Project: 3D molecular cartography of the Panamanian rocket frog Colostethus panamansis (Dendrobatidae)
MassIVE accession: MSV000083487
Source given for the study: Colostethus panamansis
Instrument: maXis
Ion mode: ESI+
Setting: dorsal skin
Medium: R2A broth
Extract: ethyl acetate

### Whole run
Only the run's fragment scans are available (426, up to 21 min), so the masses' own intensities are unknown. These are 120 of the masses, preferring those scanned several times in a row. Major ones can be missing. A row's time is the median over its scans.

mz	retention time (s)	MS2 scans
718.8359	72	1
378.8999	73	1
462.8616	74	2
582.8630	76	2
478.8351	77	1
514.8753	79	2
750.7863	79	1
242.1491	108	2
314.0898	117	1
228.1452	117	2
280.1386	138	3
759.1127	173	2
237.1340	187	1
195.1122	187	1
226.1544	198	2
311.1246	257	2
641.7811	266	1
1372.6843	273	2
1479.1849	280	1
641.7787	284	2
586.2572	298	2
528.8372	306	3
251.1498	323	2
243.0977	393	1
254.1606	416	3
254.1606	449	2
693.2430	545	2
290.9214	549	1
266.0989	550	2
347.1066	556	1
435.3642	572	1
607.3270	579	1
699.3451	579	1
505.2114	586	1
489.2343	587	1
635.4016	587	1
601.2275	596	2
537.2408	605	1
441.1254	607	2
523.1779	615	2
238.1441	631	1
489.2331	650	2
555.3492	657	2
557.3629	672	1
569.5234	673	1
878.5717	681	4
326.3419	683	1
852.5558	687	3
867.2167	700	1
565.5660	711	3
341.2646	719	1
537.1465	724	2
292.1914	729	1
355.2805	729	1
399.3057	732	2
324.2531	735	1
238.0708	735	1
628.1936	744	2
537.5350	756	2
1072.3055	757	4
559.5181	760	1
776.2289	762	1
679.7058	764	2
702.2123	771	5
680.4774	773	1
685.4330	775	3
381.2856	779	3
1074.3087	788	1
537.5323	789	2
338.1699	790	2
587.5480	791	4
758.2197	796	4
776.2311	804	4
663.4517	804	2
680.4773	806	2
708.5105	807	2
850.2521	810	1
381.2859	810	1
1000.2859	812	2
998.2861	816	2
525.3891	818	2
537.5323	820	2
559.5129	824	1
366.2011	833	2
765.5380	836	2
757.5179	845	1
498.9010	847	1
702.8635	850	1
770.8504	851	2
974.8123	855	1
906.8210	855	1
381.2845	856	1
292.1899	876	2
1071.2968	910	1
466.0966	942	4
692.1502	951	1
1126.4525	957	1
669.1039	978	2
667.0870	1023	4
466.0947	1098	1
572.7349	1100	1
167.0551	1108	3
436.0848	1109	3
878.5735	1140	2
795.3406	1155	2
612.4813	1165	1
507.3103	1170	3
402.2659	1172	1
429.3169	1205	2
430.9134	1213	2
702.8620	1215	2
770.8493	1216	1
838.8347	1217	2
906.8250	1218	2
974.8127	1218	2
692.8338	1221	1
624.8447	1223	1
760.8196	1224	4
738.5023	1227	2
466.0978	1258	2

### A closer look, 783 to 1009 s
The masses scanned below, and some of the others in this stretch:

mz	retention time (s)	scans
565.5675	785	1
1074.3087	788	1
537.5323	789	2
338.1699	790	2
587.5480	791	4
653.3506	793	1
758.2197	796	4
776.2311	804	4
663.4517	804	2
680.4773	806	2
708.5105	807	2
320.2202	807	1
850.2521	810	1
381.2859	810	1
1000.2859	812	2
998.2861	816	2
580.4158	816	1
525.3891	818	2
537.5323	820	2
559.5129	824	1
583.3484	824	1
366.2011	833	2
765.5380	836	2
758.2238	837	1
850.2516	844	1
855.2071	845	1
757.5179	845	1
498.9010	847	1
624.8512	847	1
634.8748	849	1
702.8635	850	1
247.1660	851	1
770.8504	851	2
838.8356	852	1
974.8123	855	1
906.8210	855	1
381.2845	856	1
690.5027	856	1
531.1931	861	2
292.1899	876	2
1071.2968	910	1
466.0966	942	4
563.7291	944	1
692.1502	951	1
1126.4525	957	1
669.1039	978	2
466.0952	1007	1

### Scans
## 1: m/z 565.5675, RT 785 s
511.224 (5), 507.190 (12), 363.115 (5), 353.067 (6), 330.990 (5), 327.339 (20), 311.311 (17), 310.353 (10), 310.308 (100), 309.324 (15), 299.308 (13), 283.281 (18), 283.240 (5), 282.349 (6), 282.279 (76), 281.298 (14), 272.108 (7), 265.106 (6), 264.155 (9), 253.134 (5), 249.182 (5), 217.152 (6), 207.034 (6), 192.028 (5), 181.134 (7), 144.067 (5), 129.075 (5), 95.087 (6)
Ion formula probably C36H73N2O2+.
Candidates for C36H72N2O2 [M+H]+, with the chance of each: N-[2-(hexadecanoylamino)ethyl]octadecanamide, CCCCCCCCCCCCCCCCCC(=O)NCCNC(=O)CCCCCCCCCCCCCCC 0.19; N-[4-(hexadecanoylamino)butyl]hexadecanamide, CCCCCCCCCCCCCCCC(=O)NCCCCNC(=O)CCCCCCCCCCCCCCC 0.09; other 0.72
Peaks: 327.339: C20H43N2O+; 310.308: C20H40NO+; 309.324: C20H41N2+; 299.308: C18H39N2O+; 282.279: C18H36NO+; 281.298: C18H37N2+; 249.182: C16H25O2+; 181.134: C10H17N2O+; 95.087: C7H11+

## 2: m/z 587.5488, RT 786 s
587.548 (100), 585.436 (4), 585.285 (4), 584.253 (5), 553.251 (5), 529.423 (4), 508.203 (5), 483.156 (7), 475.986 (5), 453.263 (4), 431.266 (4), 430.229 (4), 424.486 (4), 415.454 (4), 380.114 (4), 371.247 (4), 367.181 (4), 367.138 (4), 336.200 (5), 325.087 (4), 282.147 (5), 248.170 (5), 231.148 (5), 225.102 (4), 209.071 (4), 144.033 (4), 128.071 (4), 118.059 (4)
Composition C36H72N2NaO2+; not identified further. Another ion of the same compound would help confirm this.

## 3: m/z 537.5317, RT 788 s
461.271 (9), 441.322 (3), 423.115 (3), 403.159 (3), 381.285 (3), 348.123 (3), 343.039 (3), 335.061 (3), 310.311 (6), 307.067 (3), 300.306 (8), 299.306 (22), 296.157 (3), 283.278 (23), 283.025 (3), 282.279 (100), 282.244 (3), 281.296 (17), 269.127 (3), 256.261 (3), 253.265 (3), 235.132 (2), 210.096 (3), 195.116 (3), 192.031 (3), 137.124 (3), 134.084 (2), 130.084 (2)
[M+H]+ of C34H68N2O2; a weak lead is N-[2-(hexadecanoylamino)ethyl]hexadecanamide, CCCCCCCCCCCCCCCC(=O)NCCNC(=O)CCCCCCCCCCCCCCC or something close to it.
Peaks: 310.311: C20H40NO+; 299.306: C18H39N2O+; 282.279: C18H36NO+; 281.296: C18H37N2+

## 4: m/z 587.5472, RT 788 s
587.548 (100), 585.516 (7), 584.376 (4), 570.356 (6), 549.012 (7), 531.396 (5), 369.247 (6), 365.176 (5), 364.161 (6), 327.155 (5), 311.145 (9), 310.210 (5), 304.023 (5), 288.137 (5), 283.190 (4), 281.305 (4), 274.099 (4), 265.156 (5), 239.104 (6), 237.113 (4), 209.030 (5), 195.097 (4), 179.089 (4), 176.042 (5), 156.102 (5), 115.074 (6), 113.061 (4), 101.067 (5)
Composition C36H72N2NaO2+; not identified further. Another ion of the same compound would help confirm this.

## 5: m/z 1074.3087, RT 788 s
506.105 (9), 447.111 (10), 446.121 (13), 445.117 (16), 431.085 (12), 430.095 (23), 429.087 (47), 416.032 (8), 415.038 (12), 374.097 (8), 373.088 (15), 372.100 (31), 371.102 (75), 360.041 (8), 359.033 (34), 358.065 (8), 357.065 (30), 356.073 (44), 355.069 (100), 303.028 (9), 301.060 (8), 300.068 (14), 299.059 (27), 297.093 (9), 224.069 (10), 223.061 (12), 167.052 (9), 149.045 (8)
Likely siloxane background ion.

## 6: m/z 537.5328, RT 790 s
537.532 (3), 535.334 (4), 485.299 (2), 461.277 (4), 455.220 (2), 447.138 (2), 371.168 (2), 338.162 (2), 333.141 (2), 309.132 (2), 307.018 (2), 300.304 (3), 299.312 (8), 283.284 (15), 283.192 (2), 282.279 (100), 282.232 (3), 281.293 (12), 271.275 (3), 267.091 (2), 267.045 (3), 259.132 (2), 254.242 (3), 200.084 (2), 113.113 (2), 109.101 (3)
[M+H]+ of C34H68N2O2; a weak lead is N-[2-(hexadecanoylamino)ethyl]hexadecanamide, CCCCCCCCCCCCCCCC(=O)NCCNC(=O)CCCCCCCCCCCCCCC or something close to it.
Peaks: 537.532: C34H69N2O2+ precursor; 282.279: C18H36NO+; 281.293: C18H37N2+

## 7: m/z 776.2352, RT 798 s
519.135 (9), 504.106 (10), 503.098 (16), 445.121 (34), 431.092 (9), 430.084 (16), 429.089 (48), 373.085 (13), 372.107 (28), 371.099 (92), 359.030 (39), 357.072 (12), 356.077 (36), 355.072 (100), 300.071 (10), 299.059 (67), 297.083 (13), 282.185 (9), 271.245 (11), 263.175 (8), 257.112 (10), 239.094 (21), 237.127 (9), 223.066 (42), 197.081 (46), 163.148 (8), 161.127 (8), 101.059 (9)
Likely siloxane background ion. This scan alone may not settle the call.

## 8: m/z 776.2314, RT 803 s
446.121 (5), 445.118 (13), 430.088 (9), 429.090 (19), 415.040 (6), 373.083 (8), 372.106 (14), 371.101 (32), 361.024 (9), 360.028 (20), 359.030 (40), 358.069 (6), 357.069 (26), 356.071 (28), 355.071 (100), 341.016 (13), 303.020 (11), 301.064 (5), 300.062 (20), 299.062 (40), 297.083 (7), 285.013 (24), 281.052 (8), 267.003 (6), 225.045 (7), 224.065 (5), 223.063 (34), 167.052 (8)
Likely siloxane background ion.

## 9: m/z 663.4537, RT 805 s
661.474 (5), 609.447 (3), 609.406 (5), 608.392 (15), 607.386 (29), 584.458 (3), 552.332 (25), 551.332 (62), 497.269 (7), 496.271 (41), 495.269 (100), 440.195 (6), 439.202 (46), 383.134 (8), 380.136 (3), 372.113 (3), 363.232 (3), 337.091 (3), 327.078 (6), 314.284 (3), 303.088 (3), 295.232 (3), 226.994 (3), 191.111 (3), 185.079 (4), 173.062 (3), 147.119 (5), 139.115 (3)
Level 3: C42H63O4P | [M+H]+ | Tris(2,4-di-tert-butylphenyl)phosphate or isomer | CC(C)(C)c1ccc(OP(=O)(Oc2ccc(C(C)(C)C)cc2C(C)(C)C)Oc2ccc(C(C)(C)C)cc2C(C)(C)C)c(C(C)(C)C)c1.
Peaks: 607.386: C38H56O4P+ (loss of C4H8); 551.332: C34H48O4P+ (loss of C8H16); 495.269: C30H40O4P+ (loss of C12H24); 439.202: C26H32O4P+

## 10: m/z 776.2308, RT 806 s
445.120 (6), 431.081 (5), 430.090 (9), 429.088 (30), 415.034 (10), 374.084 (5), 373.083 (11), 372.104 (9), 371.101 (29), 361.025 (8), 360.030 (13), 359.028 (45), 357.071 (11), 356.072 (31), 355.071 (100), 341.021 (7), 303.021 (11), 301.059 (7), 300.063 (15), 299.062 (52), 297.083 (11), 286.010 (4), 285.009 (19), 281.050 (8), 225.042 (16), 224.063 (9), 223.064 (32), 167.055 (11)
Likely siloxane background ion.

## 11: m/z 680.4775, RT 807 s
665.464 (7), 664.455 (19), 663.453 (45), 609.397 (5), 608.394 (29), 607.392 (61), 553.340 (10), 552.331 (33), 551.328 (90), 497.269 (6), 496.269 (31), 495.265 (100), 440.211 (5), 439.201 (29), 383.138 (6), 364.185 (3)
Appears at about the same time as scan 9, and the two masses fit one molecule, C42H63O4P, as [M+H]+ there and [M+NH4]+ here. [M+NH4]+ of C42H63O4P, probably Tris(2,4-di-tert-butylphenyl)phosphate, CC(C)(C)c1ccc(OP(=O)(Oc2ccc(C(C)(C)C)cc2C(C)(C)C)Oc2ccc(C(C)(C)C)cc2C(C)(C)C)c(C(C)(C)C)c1.
Candidates for C42H63O4P [M+NH4]+, with the chance of each: Tris(2,4-di-tert-butylphenyl)phosphate, CC(C)(C)c1ccc(OP(=O)(Oc2ccc(C(C)(C)C)cc2C(C)(C)C)Oc2ccc(C(C)(C)C)cc2C(C)(C)C)c(C(C)(C)C)c1 0.74; other 0.26
Peaks: 663.453: C42H64O4P+ (loss of NH3); 607.392: C38H56O4P+ (loss of C4H11N); 553.340: C34H50O4P+ (loss of C8H17N); 551.328: C34H48O4P+ (loss of C8H19N); 495.265: C30H40O4P+ (loss of C12H27N); 439.201: C26H32O4P+; 383.138: C22H24O4P+

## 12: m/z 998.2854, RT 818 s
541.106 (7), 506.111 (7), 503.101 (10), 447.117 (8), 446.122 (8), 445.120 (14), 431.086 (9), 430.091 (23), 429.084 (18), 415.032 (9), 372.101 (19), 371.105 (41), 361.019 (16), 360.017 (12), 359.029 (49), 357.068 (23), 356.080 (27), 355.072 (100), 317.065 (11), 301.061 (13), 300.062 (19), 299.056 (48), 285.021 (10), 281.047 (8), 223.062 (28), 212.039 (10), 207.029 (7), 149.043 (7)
Likely siloxane background ion.

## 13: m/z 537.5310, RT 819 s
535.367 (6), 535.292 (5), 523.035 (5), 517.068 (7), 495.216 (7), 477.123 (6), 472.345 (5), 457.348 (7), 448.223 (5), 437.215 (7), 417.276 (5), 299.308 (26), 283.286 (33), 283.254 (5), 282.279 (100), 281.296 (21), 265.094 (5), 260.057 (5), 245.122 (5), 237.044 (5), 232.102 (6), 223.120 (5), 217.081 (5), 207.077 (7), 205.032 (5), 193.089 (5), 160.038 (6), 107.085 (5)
[M+H]+ of C34H68N2O2; a weak lead is N-[2-(hexadecanoylamino)ethyl]hexadecanamide, CCCCCCCCCCCCCCCC(=O)NCCNC(=O)CCCCCCCCCCCCCCC or something close to it. This scan alone may not settle the call.
Peaks: 299.308: C18H39N2O+; 282.279: C18H36NO+; 281.296: C18H37N2+; 107.085: C8H11+

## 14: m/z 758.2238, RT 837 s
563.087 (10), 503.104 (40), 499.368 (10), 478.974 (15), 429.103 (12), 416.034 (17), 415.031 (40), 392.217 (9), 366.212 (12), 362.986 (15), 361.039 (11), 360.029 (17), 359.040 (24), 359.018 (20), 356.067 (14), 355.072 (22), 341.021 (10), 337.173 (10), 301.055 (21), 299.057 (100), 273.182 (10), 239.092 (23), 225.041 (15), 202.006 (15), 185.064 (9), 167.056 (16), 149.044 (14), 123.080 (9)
Likely siloxane background ion. This scan alone may not settle the call.

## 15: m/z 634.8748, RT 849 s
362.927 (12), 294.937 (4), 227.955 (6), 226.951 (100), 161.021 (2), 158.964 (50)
Likely salt cluster ion.

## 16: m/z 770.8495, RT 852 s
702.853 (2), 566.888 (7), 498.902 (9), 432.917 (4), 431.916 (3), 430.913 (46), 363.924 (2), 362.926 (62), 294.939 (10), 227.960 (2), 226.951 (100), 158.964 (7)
Likely salt cluster ion.

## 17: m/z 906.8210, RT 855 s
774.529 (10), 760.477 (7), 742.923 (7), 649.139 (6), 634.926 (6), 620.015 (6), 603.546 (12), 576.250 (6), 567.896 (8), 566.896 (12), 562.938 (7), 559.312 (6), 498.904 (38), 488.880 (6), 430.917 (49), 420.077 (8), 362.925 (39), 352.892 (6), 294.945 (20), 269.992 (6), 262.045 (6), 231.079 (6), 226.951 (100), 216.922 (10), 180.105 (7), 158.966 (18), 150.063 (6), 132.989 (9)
Likely salt cluster ion. This scan alone may not settle the call.

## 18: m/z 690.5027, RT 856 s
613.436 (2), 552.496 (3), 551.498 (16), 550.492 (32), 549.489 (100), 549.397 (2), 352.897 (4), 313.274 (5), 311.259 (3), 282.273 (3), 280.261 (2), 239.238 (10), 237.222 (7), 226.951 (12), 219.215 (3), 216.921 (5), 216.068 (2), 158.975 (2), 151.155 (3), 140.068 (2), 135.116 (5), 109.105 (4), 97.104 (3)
Composition C37H73NO8P+; not identified further. Class: Glycerophospholipids.
Peaks: 549.489: C35H65O4+ (loss of C2H8NO4P); 313.274: C19H37O3+; 239.238: C16H31O+; 237.222: C16H29O+; 135.116: C10H15+

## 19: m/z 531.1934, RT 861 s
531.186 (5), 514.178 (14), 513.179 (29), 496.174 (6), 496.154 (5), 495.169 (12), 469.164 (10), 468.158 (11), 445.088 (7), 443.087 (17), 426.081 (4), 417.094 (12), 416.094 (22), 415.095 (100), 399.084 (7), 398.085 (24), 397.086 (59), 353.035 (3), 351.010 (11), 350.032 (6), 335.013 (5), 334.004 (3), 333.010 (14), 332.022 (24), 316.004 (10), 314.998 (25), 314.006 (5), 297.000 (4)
Losses from the precursor: H2O to 513.179, 2 H2O to 495.169. No formula scored well. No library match.

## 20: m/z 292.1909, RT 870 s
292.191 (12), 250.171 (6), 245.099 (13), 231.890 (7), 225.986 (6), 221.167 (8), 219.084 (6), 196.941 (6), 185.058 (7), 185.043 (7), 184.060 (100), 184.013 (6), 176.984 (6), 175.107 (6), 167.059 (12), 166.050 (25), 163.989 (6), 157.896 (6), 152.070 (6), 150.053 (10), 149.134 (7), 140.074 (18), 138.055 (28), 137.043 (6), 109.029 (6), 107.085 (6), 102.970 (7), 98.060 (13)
Ion formula probably C17H26NO3+. Some main peaks are unassigned, so the spectrum may be mixed.

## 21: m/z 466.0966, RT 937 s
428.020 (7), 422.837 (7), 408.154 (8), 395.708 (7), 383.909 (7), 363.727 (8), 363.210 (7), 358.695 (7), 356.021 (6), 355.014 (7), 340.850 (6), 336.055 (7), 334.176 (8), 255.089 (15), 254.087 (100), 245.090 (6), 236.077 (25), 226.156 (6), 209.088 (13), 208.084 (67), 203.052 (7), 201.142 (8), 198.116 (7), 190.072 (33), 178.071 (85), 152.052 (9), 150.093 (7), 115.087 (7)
Ion C14H21N5O11P+, likely [M+H]+ of C14H20N5O11P; structure open. Class: Purine nucleotides.
Candidates for C14H20N5O11P [M+H]+, with the chance of each: O=C(O)C(CCO)Nc1nc2c(ncn2C2OC(COP(=O)(O)O)C(O)C2O)c(=O)[nH]1 0.19; CC(Nc1nc2c(ncn2C2OC(COP(=O)(O)O)C(O)C2O)c(=O)[nH]1)C(O)C(=O)O (in silico) 0.07; other 0.74
Peaks: 226.156: C11H20N3O2+; 115.087: C5H11N2O+

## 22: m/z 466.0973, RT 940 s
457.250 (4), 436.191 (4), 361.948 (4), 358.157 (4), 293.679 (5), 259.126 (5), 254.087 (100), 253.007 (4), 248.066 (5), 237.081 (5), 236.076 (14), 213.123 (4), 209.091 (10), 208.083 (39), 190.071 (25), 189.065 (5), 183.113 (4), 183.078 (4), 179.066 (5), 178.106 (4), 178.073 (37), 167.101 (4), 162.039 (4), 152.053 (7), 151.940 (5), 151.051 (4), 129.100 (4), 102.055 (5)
Ion C14H21N5O11P+, likely [M+H]+ of C14H20N5O11P; structure open. Class: Purine nucleotides.
Candidates for C14H20N5O11P [M+H]+, with the chance of each: O=C(O)C(CCO)Nc1nc2c(ncn2C2OC(COP(=O)(O)O)C(O)C2O)c(=O)[nH]1 0.19; CC(Nc1nc2c(ncn2C2OC(COP(=O)(O)O)C(O)C2O)c(=O)[nH]1)C(O)C(=O)O (in silico) 0.07; other 0.74
Peaks: 213.123: C10H17N2O3+; 209.091: C10H13N2O3+; 179.066: C5H11N2O5+; 162.039: C5H8NO5+; 102.055: C4H8NO2+

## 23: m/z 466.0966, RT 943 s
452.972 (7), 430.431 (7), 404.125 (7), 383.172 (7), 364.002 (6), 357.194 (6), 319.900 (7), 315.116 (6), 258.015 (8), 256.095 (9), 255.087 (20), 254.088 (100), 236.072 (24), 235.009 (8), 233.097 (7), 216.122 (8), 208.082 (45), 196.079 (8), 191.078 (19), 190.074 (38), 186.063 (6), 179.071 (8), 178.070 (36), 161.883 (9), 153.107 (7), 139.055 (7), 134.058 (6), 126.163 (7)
Ion formula probably C14H21N5O11P+.
Candidates for C14H20N5O11P [M+H]+, with the chance of each: O=C(O)C(CCO)Nc1nc2c(ncn2C2OC(COP(=O)(O)O)C(O)C2O)c(=O)[nH]1 0.20; O=C(O)C(O)CCNc1nc2c(ncn2C2OC(COP(=O)(O)O)C(O)C2O)c(=O)[nH]1 0.09; other 0.71
Peaks: 178.070: C6H12NO5+; 139.055: C11H7+

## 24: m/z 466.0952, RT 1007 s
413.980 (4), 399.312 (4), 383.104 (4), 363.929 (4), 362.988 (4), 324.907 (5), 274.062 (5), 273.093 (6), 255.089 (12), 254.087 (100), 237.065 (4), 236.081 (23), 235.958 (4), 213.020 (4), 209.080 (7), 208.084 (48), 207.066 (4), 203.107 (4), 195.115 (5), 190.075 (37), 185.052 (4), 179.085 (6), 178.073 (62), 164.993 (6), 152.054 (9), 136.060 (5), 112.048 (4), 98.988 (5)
Ion C14H21N5O11P+, likely [M+H]+ of C14H20N5O11P; structure open. Class: Purine nucleotides.
Candidates for C14H20N5O11P [M+H]+, with the chance of each: O=C(O)C(CCO)Nc1nc2c(ncn2C2OC(COP(=O)(O)O)C(O)C2O)c(=O)[nH]1 0.20; CC(Nc1nc2c(ncn2C2OC(COP(=O)(O)O)C(O)C2O)c(=O)[nH]1)C(O)C(=O)O (in silico) 0.07; other 0.73
Peaks: 235.958: C5H3NO8P+

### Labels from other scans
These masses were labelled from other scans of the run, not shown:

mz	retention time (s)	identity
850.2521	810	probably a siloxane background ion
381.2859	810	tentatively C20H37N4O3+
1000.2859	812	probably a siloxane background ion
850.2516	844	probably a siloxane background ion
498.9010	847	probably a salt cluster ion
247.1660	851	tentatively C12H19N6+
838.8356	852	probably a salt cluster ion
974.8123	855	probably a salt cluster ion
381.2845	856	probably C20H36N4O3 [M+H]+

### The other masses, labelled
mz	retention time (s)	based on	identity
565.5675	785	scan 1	tentatively C36H73N2O2+
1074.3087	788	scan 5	probably a siloxane background ion
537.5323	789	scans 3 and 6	tentatively N-[2-(hexadecanoylamino)ethyl]hexadecanamide or an isomer, C34H68N2O2 [M+H]+, usually a lab contaminant
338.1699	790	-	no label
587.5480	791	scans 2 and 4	probably C36H72N2NaO2+
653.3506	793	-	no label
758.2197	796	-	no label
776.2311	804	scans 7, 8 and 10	probably a siloxane background ion
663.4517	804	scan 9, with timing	probably [M+H]+ of the molecule that gives 680.4773 (likely Tris(2,4-di-tert-butylphenyl)phosphate), usually a lab contaminant
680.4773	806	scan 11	likely Tris(2,4-di-tert-butylphenyl)phosphate, C42H63O4P [M+NH4]+, usually a lab contaminant
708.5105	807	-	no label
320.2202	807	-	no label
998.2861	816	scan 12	probably a siloxane background ion
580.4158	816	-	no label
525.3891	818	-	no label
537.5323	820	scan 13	tentatively N-[2-(hexadecanoylamino)ethyl]hexadecanamide or an isomer, C34H68N2O2 [M+H]+, usually a lab contaminant
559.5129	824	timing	probably [M+Na]+ of the molecule that gives 537.5323 (tentatively N-[2-(hexadecanoylamino)ethyl]hexadecanamide or an isomer), usually a lab contaminant
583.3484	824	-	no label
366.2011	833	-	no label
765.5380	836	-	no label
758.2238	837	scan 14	probably a siloxane background ion
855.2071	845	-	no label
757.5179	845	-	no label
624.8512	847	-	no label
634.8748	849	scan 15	probably a salt cluster ion
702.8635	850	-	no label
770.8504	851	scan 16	probably a salt cluster ion
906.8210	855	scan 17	probably a salt cluster ion
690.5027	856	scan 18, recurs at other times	C37H73NO8P+ (perhaps background, or a peak's tail)
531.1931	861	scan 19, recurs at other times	no label (perhaps background, or a peak's tail)
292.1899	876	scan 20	tentatively C17H26NO3+ (the spectrum may be mixed)
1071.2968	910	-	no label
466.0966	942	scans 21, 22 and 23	probably C14H20N5O11P [M+H]+
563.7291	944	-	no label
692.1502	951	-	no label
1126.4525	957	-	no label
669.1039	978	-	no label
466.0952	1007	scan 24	probably C14H20N5O11P [M+H]+

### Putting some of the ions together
- At 806 s, 2 masses probably come from one molecule, likely Tris(2,4-di-tert-butylphenyl)phosphate (C42H63O4P), usually a lab contaminant: 680.4773 [M+NH4]+ and 663.4517 [M+H]+.
- At 820 s, 2 masses probably come from one molecule, tentatively N-[2-(hexadecanoylamino)ethyl]hexadecanamide or an isomer (C34H68N2O2), usually a lab contaminant: 537.5323 [M+H]+ and 559.5129 [M+Na]+.